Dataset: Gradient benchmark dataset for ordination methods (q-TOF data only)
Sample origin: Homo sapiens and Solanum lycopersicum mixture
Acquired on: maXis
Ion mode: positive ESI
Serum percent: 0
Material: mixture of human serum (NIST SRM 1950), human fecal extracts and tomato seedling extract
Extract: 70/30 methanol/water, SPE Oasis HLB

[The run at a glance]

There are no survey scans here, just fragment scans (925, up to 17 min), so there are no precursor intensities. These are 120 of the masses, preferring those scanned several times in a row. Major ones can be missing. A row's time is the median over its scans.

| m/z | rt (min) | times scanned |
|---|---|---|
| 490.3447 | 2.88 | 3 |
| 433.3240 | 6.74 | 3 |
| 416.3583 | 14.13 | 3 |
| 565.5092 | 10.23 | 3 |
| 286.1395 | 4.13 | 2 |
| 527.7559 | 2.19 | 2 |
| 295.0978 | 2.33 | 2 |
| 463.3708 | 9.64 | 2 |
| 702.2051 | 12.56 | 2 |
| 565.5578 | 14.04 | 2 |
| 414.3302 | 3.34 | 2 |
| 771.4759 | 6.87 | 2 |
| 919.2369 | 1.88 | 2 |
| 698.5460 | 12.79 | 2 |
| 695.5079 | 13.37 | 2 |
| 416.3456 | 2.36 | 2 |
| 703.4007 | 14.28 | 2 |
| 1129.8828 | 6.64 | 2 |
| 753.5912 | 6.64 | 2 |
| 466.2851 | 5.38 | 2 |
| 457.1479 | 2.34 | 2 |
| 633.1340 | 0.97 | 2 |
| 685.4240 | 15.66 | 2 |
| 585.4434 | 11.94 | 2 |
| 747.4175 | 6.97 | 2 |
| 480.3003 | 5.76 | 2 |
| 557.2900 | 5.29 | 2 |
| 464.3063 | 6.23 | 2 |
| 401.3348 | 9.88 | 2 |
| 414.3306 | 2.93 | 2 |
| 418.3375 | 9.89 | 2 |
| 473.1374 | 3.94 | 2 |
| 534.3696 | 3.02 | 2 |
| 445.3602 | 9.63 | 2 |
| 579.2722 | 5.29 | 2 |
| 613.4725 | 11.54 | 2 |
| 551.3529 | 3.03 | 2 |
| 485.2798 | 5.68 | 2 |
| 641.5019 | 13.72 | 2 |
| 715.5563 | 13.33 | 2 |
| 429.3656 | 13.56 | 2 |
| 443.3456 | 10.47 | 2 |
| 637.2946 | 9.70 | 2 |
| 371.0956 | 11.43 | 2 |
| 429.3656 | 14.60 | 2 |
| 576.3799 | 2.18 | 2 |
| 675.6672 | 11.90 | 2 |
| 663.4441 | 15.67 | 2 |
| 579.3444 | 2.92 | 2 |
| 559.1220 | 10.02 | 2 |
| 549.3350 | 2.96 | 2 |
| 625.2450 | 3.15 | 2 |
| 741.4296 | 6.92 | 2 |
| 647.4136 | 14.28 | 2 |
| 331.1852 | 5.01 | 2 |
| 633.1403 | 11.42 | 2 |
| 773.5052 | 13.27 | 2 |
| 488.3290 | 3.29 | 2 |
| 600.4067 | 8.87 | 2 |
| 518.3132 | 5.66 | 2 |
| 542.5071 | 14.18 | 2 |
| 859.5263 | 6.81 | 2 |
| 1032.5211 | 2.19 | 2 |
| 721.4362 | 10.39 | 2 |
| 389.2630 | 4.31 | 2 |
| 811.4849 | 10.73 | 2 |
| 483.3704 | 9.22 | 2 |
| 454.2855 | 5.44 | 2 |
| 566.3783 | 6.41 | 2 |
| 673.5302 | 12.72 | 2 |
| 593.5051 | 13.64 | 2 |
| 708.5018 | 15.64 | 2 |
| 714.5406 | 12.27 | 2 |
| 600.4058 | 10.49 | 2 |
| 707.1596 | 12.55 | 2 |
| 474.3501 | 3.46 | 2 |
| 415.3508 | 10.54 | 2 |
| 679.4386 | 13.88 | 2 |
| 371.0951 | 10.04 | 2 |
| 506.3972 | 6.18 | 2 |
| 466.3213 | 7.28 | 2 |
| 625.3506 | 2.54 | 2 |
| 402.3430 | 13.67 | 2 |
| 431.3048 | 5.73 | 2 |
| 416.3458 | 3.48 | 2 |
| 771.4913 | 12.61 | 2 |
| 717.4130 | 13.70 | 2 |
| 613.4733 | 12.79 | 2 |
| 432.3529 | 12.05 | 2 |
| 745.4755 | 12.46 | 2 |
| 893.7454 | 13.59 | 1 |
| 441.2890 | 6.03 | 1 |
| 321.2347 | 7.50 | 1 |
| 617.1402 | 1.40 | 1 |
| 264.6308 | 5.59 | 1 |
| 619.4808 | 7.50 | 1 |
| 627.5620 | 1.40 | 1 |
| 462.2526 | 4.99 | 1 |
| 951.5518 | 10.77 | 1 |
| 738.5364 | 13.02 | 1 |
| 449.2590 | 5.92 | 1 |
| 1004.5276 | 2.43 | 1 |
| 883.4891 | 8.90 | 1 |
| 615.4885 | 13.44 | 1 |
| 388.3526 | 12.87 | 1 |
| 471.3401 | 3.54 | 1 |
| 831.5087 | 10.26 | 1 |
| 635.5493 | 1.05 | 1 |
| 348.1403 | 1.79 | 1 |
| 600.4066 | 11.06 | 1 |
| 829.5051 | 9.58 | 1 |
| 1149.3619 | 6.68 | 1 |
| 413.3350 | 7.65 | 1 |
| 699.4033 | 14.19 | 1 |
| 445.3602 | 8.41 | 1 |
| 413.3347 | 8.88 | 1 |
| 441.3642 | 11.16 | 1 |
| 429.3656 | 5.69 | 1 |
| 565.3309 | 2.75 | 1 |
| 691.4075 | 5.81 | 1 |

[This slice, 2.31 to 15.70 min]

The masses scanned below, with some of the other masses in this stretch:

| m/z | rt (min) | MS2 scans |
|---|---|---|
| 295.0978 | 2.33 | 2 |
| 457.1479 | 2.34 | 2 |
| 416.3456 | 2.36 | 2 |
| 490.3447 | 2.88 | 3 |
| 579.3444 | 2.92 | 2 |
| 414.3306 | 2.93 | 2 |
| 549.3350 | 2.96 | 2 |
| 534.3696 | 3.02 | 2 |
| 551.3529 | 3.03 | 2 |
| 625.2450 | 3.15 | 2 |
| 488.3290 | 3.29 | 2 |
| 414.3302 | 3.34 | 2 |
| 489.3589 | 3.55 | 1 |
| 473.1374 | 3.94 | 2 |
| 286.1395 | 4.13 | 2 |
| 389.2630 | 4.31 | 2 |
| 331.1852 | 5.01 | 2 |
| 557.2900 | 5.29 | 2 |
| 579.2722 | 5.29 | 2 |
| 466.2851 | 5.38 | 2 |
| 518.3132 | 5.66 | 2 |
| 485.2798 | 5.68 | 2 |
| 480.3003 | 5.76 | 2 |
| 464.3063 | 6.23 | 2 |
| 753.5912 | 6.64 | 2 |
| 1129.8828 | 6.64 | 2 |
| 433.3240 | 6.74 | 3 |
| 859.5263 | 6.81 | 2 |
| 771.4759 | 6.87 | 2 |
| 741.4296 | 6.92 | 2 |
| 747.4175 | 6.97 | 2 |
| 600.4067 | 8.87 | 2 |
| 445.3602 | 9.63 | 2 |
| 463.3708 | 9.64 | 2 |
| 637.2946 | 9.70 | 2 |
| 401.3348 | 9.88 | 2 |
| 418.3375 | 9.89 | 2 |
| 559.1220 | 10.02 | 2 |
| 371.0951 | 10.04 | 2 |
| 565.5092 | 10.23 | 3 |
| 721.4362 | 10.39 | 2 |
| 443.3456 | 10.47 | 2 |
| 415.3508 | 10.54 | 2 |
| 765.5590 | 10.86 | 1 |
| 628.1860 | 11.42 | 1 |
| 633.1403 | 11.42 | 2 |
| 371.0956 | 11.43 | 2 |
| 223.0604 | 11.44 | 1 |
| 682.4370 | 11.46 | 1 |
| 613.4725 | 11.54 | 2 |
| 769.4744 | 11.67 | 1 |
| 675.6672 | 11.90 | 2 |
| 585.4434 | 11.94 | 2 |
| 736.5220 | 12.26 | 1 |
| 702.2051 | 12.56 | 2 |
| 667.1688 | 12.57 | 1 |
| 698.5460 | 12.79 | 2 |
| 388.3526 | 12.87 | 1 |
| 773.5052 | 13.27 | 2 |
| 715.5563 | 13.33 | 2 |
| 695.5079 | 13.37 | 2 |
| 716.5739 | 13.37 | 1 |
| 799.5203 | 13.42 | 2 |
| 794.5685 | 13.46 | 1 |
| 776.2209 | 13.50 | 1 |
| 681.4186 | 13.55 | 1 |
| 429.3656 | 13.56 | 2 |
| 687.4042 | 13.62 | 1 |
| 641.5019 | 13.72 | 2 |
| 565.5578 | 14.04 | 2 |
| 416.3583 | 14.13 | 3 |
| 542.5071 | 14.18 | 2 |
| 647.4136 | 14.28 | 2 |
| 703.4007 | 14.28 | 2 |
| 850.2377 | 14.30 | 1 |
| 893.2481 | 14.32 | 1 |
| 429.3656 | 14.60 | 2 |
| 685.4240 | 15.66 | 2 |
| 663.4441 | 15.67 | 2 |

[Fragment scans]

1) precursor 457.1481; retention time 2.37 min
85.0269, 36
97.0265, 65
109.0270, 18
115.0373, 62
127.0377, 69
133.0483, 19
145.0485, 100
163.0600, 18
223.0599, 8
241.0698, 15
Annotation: Tentative composition C22H26NaO9+. This spectrum alone may not be enough to confirm it.
Peak formulas, by exact mass:
- 133.0483 C5H9O4+
- 163.0600 C6H11O5+

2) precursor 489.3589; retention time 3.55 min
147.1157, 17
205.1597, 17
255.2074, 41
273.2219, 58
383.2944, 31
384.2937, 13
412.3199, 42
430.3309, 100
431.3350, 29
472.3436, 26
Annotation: Tentative composition C30H49O5+. This ion alone may not settle the call. Some main peaks are unassigned, so the spectrum may be mixed.

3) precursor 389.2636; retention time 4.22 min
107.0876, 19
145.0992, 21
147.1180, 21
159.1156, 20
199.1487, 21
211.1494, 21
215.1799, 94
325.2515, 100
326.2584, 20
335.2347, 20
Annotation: C24H37O4+; most likely C24H36O4 as [M+H]+. No structure assigned.
Candidates for C24H36O4 [M+H]+, with the chance of each:
- 3,12-Diketocholanic acid, CC(CCC(=O)O)C1CCC2C3CCC4CC(=O)CCC4(C)C3CC(=O)C12C 47%
- 7,12-Dioxo-5beta-cholan-24-oic acid, CC(CCC(=O)O)C1CCC2C3C(=O)CC4CCCCC4(C)C3CC(=O)C12C 3%
- other 50%
Peak formulas, by exact mass:
- 145.0992 C11H13+
- 147.1180 C11H15+
- 159.1156 C12H15+
- 199.1487 C15H19+
- 211.1494 C16H19+
- 215.1799 C16H23+
- 325.2515 C23H33O+ (CH2O2 + H2O lost)
- 335.2347 C24H31O+ (3 H2O lost)

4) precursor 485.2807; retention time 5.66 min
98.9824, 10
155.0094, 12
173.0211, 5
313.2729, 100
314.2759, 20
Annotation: Likely the lipid LPG 16:0 (C22H45O9P, [M+H]+).
Peak formulas, by exact mass:
- 98.9824 H4O4P+
- 155.0094 C3H8O5P+
- 173.0211 C3H10O6P+
- 313.2729 C19H37O3+

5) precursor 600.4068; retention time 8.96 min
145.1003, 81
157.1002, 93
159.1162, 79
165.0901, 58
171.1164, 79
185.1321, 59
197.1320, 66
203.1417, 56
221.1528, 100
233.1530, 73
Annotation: A weak lead: LPC 24:4, C32H58NO7P, [M+H]+. This scan alone may not settle the call.
Peak formulas, by exact mass:
- 145.1003 C11H13+
- 157.1002 C12H13+
- 159.1162 C12H15+
- 165.0901 C10H13O2+
- 171.1164 C13H15+
- 185.1321 C14H17+
- 203.1417 C14H19O+
- 221.1528 C14H21O2+
- 233.1530 C15H21O2+

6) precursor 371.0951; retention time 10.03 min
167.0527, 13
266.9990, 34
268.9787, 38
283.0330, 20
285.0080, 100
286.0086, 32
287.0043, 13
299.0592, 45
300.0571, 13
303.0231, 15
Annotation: Reads as siloxane background ion.

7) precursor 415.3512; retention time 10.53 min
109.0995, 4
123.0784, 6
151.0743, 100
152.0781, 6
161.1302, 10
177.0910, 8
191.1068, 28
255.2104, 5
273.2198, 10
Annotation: Tentative composition C28H47O2+. Likely class: Prenol lipids.
Candidates for C28H46O2 [M+H]+, with the chance of each:
- CC(C)=CCCC(C)CCCC(C)CCCC1(C)CCc2cc(O)c(C)c(C)c2O1 14%
- CC(C)=CCCC(C)CCCC(C)CCCC1(C)CCc2c(C)c(O)cc(C)c2O1 13%
- other 73%
Peak formulas, by exact mass:
- 109.0995 C8H13+
- 151.0743 C9H11O2+
- 177.0910 C11H13O2+
- 191.1068 C12H15O2+
- 255.2104 C19H27+
- 273.2198 C19H29O+

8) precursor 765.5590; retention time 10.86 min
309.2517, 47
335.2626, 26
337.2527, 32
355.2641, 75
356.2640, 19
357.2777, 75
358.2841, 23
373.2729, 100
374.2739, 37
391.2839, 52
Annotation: C48H77O7+; most likely C48H76O7 as [M+H]+. No structure assigned.
Candidates, with the chance of each:
- CC(CCC(=O)OC1CCC2(C)C(C1)CC(O)C1C2CCC2(C)C(C(C)CCC(=O)O)CCC12)C1CCC2C3C(=O)CC4CC(O)CCC4(C)C3CCC12C as [M+H]+ 13%
- CC(CCC(=O)O)C1CCC2C3C(O)CC4CC(OC(=O)CCC(C)C5CCC6C7C(O)CC8CC(O)CCC8(C)C7CC(O)C56C)CCC4(C)C3CCC12C as [M+H-H2O]+ 9%
- CC(CCC(=O)OC1CCC2(C)C(CCC3C2CC(O)C2(C)C(C(C)CCC(=O)O)CCC32)C1)C1CCC2C3CCC4CC(O)CCC4(C)C3CC(=O)C12C as [M+H]+ 4%
- CC(CCC(=O)O)C1CCC2C3C(O)CC4CC(OC(=O)CCC(C)C5CCC6C7CCC8CC(O)CCC8(C)C7CC(=O)C56C)CCC4(C)C3CCC12C as [M+H]+ (in silico) 3%
- other 71%
Peak formulas, by exact mass:
- 337.2527 C24H33O+
- 355.2641 C24H35O2+
- 357.2777 C24H37O2+
- 373.2729 C24H37O3+
- 391.2839 C24H39O4+

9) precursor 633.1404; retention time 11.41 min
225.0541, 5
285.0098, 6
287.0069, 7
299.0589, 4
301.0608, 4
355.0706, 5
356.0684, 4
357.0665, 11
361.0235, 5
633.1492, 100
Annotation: Tentative composition C24H34KO17+.
Peak formulas, by exact mass:
- 299.0589 C9H15O11+
- 301.0608 C18H14KO2+
- 357.0665 C11H17O13+
- 361.0235 C9H13O15+
- 633.1492 precursor

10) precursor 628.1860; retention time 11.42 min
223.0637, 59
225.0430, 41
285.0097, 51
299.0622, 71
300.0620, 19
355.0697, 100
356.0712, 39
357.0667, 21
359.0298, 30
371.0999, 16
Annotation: Reads as siloxane background ion.

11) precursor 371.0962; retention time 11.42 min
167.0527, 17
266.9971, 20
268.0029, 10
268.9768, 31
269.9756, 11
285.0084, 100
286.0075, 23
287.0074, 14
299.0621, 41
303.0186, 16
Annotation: Reads as siloxane background ion.

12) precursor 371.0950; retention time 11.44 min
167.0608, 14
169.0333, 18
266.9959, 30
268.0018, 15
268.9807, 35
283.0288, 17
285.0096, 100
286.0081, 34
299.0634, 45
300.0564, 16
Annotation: Reads as siloxane background ion.

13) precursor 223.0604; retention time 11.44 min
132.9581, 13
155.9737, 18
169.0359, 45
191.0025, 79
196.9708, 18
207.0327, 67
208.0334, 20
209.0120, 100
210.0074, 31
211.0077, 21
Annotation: Tentative composition C11H11O5+. May be an in-source fragment. Some main peaks are unassigned, so the spectrum may be mixed.

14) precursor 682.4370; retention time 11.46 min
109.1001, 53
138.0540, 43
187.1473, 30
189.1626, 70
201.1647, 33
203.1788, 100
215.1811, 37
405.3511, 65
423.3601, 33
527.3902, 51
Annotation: [M+H]+ of C44H59NO5; a weak lead is 7-Epizucchini factor A, CC1(COC(=O)c2ccccc2)CCC2(C)CCC3(C)C4=C(CCC3(C)C2C1)C1(C)CCC(OC(=O)c2ccc(N)cc2)C(C)(C)C1CC4O or something close to it.
Candidates for C44H59NO5 [M+H]+, with the chance of each:
- 7-Epizucchini factor A, CC1(COC(=O)c2ccccc2)CCC2(C)CCC3(C)C4=C(CCC3(C)C2C1)C1(C)CCC(OC(=O)c2ccc(N)cc2)C(C)(C)C1CC4O 27%
- other 73%
Peak formulas, by exact mass:
- 109.1001 C8H13+
- 138.0540 C7H8NO2+
- 187.1473 C14H19+
- 189.1626 C14H21+
- 201.1647 C15H21+
- 203.1788 C15H23+
- 215.1811 C16H23+
- 405.3511 C30H45+
- 423.3601 C30H47O+
- 527.3902 C37H51O2+

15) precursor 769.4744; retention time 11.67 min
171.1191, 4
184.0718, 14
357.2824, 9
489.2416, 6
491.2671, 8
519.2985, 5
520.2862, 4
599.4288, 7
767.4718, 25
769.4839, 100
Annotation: Tentative composition C40H70N2O10P+.

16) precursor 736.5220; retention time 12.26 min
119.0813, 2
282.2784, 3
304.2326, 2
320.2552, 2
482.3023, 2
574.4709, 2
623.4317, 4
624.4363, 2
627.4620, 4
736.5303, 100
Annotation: Tentative composition C42H75NO7P+. This scan alone may not settle the call.
Peak formulas, by exact mass:
- 282.2784 C18H36NO+
- 482.3023 C26H45NO5P+
- 624.4363 C35H63NO6P+
- 736.5303 precursor

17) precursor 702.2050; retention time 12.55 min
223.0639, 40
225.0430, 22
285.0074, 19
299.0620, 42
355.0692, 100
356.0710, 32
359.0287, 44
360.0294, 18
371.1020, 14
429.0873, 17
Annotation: Reads as siloxane background ion.

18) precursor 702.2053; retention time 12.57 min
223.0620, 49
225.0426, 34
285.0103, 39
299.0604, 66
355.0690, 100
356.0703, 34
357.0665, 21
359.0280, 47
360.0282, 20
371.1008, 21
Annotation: Reads as siloxane background ion.

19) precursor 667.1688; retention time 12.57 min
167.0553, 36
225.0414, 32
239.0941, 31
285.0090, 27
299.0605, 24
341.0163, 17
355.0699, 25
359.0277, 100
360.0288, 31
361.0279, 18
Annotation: Reads as siloxane background ion.

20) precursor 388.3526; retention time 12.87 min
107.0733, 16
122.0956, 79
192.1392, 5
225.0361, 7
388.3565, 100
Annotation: Likely N-cyclohexyloctadecanamide, CCCCCCCCCCCCCCCCCC(=O)NC1CCCCC1 or a close isomer (C24H47NO, [M+Na]+). This ion alone may not settle the call.

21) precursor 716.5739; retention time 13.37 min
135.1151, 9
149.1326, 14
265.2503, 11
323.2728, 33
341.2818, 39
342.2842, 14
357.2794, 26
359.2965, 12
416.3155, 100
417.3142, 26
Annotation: C44H78NO6+; most likely C44H77NO6 as [M+H]+. No structure assigned.
Candidates for C44H77NO6 [M+H]+, with the chance of each:
- CCCCCCC(O)CCCCCCCCCCC(=O)OC1CCC2(C)C(CCC3C2CCC2(C)C(C(C)CCC(=O)NCC(=O)O)CCC32)C1 (in silico) 17%
- other 83%
Peak formulas, by exact mass:
- 135.1151 C10H15+
- 149.1326 C11H17+
- 265.2503 C18H33O+
- 323.2728 C24H35+
- 341.2818 C24H37O+
- 357.2794 C24H37O2+
- 359.2965 C24H39O2+
- 416.3155 C26H42NO3+

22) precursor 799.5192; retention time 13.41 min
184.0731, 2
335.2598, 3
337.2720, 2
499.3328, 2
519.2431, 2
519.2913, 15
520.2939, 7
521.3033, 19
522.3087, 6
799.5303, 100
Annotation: A weak lead: PA 42:6, C45H77O8P, [M+Na]+. This ion alone may not settle the call.
Peak formulas, by exact mass:
- 335.2598 C21H35O3+
- 519.2431 C26H41NaO7P+
- 799.5303 precursor

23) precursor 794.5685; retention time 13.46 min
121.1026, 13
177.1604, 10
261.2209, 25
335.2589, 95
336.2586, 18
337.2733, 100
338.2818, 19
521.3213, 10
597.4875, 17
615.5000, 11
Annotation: Elutes with scan 22, and the two masses fit one molecule, C45H77O8P, as [M+Na]+ there and [M+NH4]+ here. Likely the lipid PA 42:6 (C45H77O8P, [M+NH4]+).
Peak formulas, by exact mass:
- 121.1026 C9H13+
- 261.2209 C18H29O+
- 335.2589 C21H35O3+
- 337.2733 C21H37O3+
- 521.3213 C26H50O8P+

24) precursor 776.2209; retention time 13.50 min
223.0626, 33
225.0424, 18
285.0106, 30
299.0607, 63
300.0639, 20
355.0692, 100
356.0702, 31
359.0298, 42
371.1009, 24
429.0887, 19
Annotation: Reads as siloxane background ion.

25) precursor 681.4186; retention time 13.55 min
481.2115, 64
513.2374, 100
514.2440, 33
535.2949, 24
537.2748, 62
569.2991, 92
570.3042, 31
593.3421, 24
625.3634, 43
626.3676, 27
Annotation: Tentative composition C36H58N4NaO7+. This spectrum alone may not be enough to confirm it.
Candidates for C36H58N4O7 [M+Na]+, with the chance of each:
- Fusaristatin A, C=C1NC(=O)C(C)C(CCC(C)C(=O)C=CC(C)=CCCC(C)CCCCCC)OC(=O)C(CCC(N)=O)NC(=O)C(C)CNC1=O 23%
- other 77%
Peak formulas, by exact mass:
- 513.2374 C24H34N4NaO7+
- 569.2991 C28H42N4NaO7+
- 625.3634 C32H50N4NaO7+ (C4H8 lost)

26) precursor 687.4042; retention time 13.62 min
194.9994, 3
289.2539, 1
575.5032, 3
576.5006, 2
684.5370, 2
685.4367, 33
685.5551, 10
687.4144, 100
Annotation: Tentative composition C44H56NaO5+. This ion alone may not settle the call.

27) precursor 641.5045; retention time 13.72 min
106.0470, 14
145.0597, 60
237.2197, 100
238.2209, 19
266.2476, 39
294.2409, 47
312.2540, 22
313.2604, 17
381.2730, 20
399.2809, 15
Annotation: C36H69N2O7+; most likely C36H68N2O7 as [M+H]+. No structure assigned.
Candidates for C36H68N2O7 [M+H]+, with the chance of each:
- CC(C)CCCCCCCCCCCC(=O)OC(CCCCCCCCCCC(C)C)CC(=O)NCC(=O)NC(CO)C(=O)O 9%
- Topostin D (D640), CCCCCCCCCCCCCC(CC(=O)NCC(=O)NC(CO)C(=O)O)OC(=O)CCCCCCCCCCCC(C)C 9%
- NAGlySer 15:0/16:0, CCCCCCCCCCCCCCC(=O)OC(CCCCCCCC)CCCCCCC(=O)NCC(=O)NC(CO)C(=O)O 5%
- other 77%
Peak formulas, by exact mass:
- 145.0597 C5H9N2O3+
- 237.2197 C16H29O+
- 266.2476 C17H32NO+
- 294.2409 C18H32NO2+
- 312.2540 C18H34NO3+
- 381.2730 C21H37N2O4+
- 399.2809 C21H39N2O5+

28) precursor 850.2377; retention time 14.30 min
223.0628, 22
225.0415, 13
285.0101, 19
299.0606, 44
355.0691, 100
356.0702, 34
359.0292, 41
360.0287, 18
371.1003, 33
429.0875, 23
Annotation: Reads as siloxane background ion.

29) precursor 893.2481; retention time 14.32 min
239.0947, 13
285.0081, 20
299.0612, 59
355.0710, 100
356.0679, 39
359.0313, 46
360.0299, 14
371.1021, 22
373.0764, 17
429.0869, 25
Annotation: Reads as siloxane background ion.

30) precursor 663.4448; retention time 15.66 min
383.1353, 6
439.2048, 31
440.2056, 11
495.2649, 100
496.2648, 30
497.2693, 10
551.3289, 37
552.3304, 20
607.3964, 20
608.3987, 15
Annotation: [M+H]+ of C42H63O4P, probably Tris(2,4-di-tert-butylphenyl)phosphate, CC(C)(C)c1ccc(OP(=O)(Oc2ccc(C(C)(C)C)cc2C(C)(C)C)Oc2ccc(C(C)(C)C)cc2C(C)(C)C)c(C(C)(C)C)c1.
Candidates for C42H63O4P [M+H]+, with the chance of each:
- Tris(2,4-di-tert-butylphenyl)phosphate, CC(C)(C)c1ccc(OP(=O)(Oc2ccc(C(C)(C)C)cc2C(C)(C)C)Oc2ccc(C(C)(C)C)cc2C(C)(C)C)c(C(C)(C)C)c1 84%
- other 16%
Peak formulas, by exact mass:
- 439.2048 C26H32O4P+
- 495.2649 C30H40O4P+
- 551.3289 C34H48O4P+
- 607.3964 C38H56O4P+ (C4H8 lost)

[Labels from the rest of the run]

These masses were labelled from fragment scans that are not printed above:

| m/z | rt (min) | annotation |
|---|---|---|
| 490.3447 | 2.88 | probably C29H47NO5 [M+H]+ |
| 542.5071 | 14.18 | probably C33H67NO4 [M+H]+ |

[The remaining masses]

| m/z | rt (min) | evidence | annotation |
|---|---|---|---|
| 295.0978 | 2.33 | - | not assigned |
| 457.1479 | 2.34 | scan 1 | tentatively C22H26NaO9+ |
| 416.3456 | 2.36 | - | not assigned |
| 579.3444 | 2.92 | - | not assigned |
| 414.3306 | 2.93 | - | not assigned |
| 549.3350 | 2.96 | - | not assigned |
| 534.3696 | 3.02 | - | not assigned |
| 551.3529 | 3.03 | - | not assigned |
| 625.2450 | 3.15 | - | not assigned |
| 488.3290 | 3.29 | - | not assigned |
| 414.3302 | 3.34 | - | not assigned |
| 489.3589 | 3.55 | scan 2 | tentatively C30H49O5+ (the spectrum may be mixed) |
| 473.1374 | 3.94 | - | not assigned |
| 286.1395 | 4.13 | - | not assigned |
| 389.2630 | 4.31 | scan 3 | probably C24H36O4 [M+H]+ |
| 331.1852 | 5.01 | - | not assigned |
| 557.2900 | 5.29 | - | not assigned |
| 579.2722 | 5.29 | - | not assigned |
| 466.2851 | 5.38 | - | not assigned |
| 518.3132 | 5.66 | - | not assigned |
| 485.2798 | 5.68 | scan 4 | likely LPG 16:0, C22H45O9P [M+H]+ |
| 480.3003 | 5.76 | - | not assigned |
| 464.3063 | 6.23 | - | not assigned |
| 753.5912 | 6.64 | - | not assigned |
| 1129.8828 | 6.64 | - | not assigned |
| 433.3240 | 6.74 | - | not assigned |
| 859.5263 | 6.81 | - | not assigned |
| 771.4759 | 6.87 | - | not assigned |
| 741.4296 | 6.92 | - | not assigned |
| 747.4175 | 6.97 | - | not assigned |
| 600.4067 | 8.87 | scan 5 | tentatively LPC 24:4, C32H58NO7P [M+H]+ |
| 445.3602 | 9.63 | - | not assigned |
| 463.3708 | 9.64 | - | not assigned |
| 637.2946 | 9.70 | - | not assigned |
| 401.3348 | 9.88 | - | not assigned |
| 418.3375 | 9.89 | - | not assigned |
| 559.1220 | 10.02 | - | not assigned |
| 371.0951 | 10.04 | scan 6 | probably a siloxane background ion |
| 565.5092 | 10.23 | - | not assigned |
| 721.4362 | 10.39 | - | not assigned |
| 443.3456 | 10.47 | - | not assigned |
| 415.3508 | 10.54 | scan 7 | tentatively C28H47O2+ |
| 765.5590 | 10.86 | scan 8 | probably C48H76O7 [M+H]+ |
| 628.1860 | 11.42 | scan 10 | probably a siloxane background ion |
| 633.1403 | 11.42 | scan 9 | tentatively C24H34KO17+ |
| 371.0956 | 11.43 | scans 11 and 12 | probably a siloxane background ion |
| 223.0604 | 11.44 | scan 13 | tentatively C11H11O5+ (the spectrum may be mixed) |
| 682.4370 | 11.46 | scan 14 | tentatively 7-Epizucchini factor A or an isomer, C44H59NO5 [M+H]+ |
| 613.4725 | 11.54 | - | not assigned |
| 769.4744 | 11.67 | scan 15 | tentatively C40H70N2O10P+ |
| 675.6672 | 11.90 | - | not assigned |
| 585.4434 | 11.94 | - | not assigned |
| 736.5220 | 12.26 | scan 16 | tentatively C42H75NO7P+ |
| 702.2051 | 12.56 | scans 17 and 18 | probably a siloxane background ion |
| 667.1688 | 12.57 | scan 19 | probably a siloxane background ion |
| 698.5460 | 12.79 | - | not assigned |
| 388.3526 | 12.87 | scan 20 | likely N-cyclohexyloctadecanamide or an isomer, C24H47NO [M+Na]+, usually a lab contaminant |
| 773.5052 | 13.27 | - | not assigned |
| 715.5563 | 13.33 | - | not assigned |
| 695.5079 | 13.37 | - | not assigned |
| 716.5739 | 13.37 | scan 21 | probably C44H77NO6 [M+H]+ |
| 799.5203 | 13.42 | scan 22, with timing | probably [M+Na]+ of the molecule that gives 794.5685 (likely PA 42:6) |
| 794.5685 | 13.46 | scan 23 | likely PA 42:6, C45H77O8P [M+NH4]+ |
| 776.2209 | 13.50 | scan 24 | probably a siloxane background ion |
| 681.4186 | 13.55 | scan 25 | tentatively C36H58N4NaO7+ |
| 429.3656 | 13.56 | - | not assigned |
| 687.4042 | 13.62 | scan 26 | tentatively C44H56NaO5+ |
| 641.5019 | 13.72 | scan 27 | probably C36H68N2O7 [M+H]+ |
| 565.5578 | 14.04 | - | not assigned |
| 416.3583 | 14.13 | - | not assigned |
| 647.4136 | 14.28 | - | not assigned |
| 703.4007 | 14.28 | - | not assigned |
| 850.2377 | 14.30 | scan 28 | probably a siloxane background ion |
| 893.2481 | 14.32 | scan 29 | probably a siloxane background ion |
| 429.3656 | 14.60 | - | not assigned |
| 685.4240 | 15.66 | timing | probably [M+Na]+ of the molecule that gives 663.4441 (likely Tris(2,4-di-tert-butylphenyl)phosphate), usually a lab contaminant |
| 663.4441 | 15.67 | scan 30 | likely Tris(2,4-di-tert-butylphenyl)phosphate, C42H63O4P [M+H]+, usually a lab contaminant |

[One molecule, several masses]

- At 13.46 min, 2 masses probably come from one molecule, likely PA 42:6 (C45H77O8P): 794.5685 [M+NH4]+ and 799.5203 [M+Na]+.
- At 15.67 min, 2 masses probably come from one molecule, likely Tris(2,4-di-tert-butylphenyl)phosphate (C42H63O4P), usually a lab contaminant: 663.4441 [M+H]+ and 685.4240 [M+Na]+.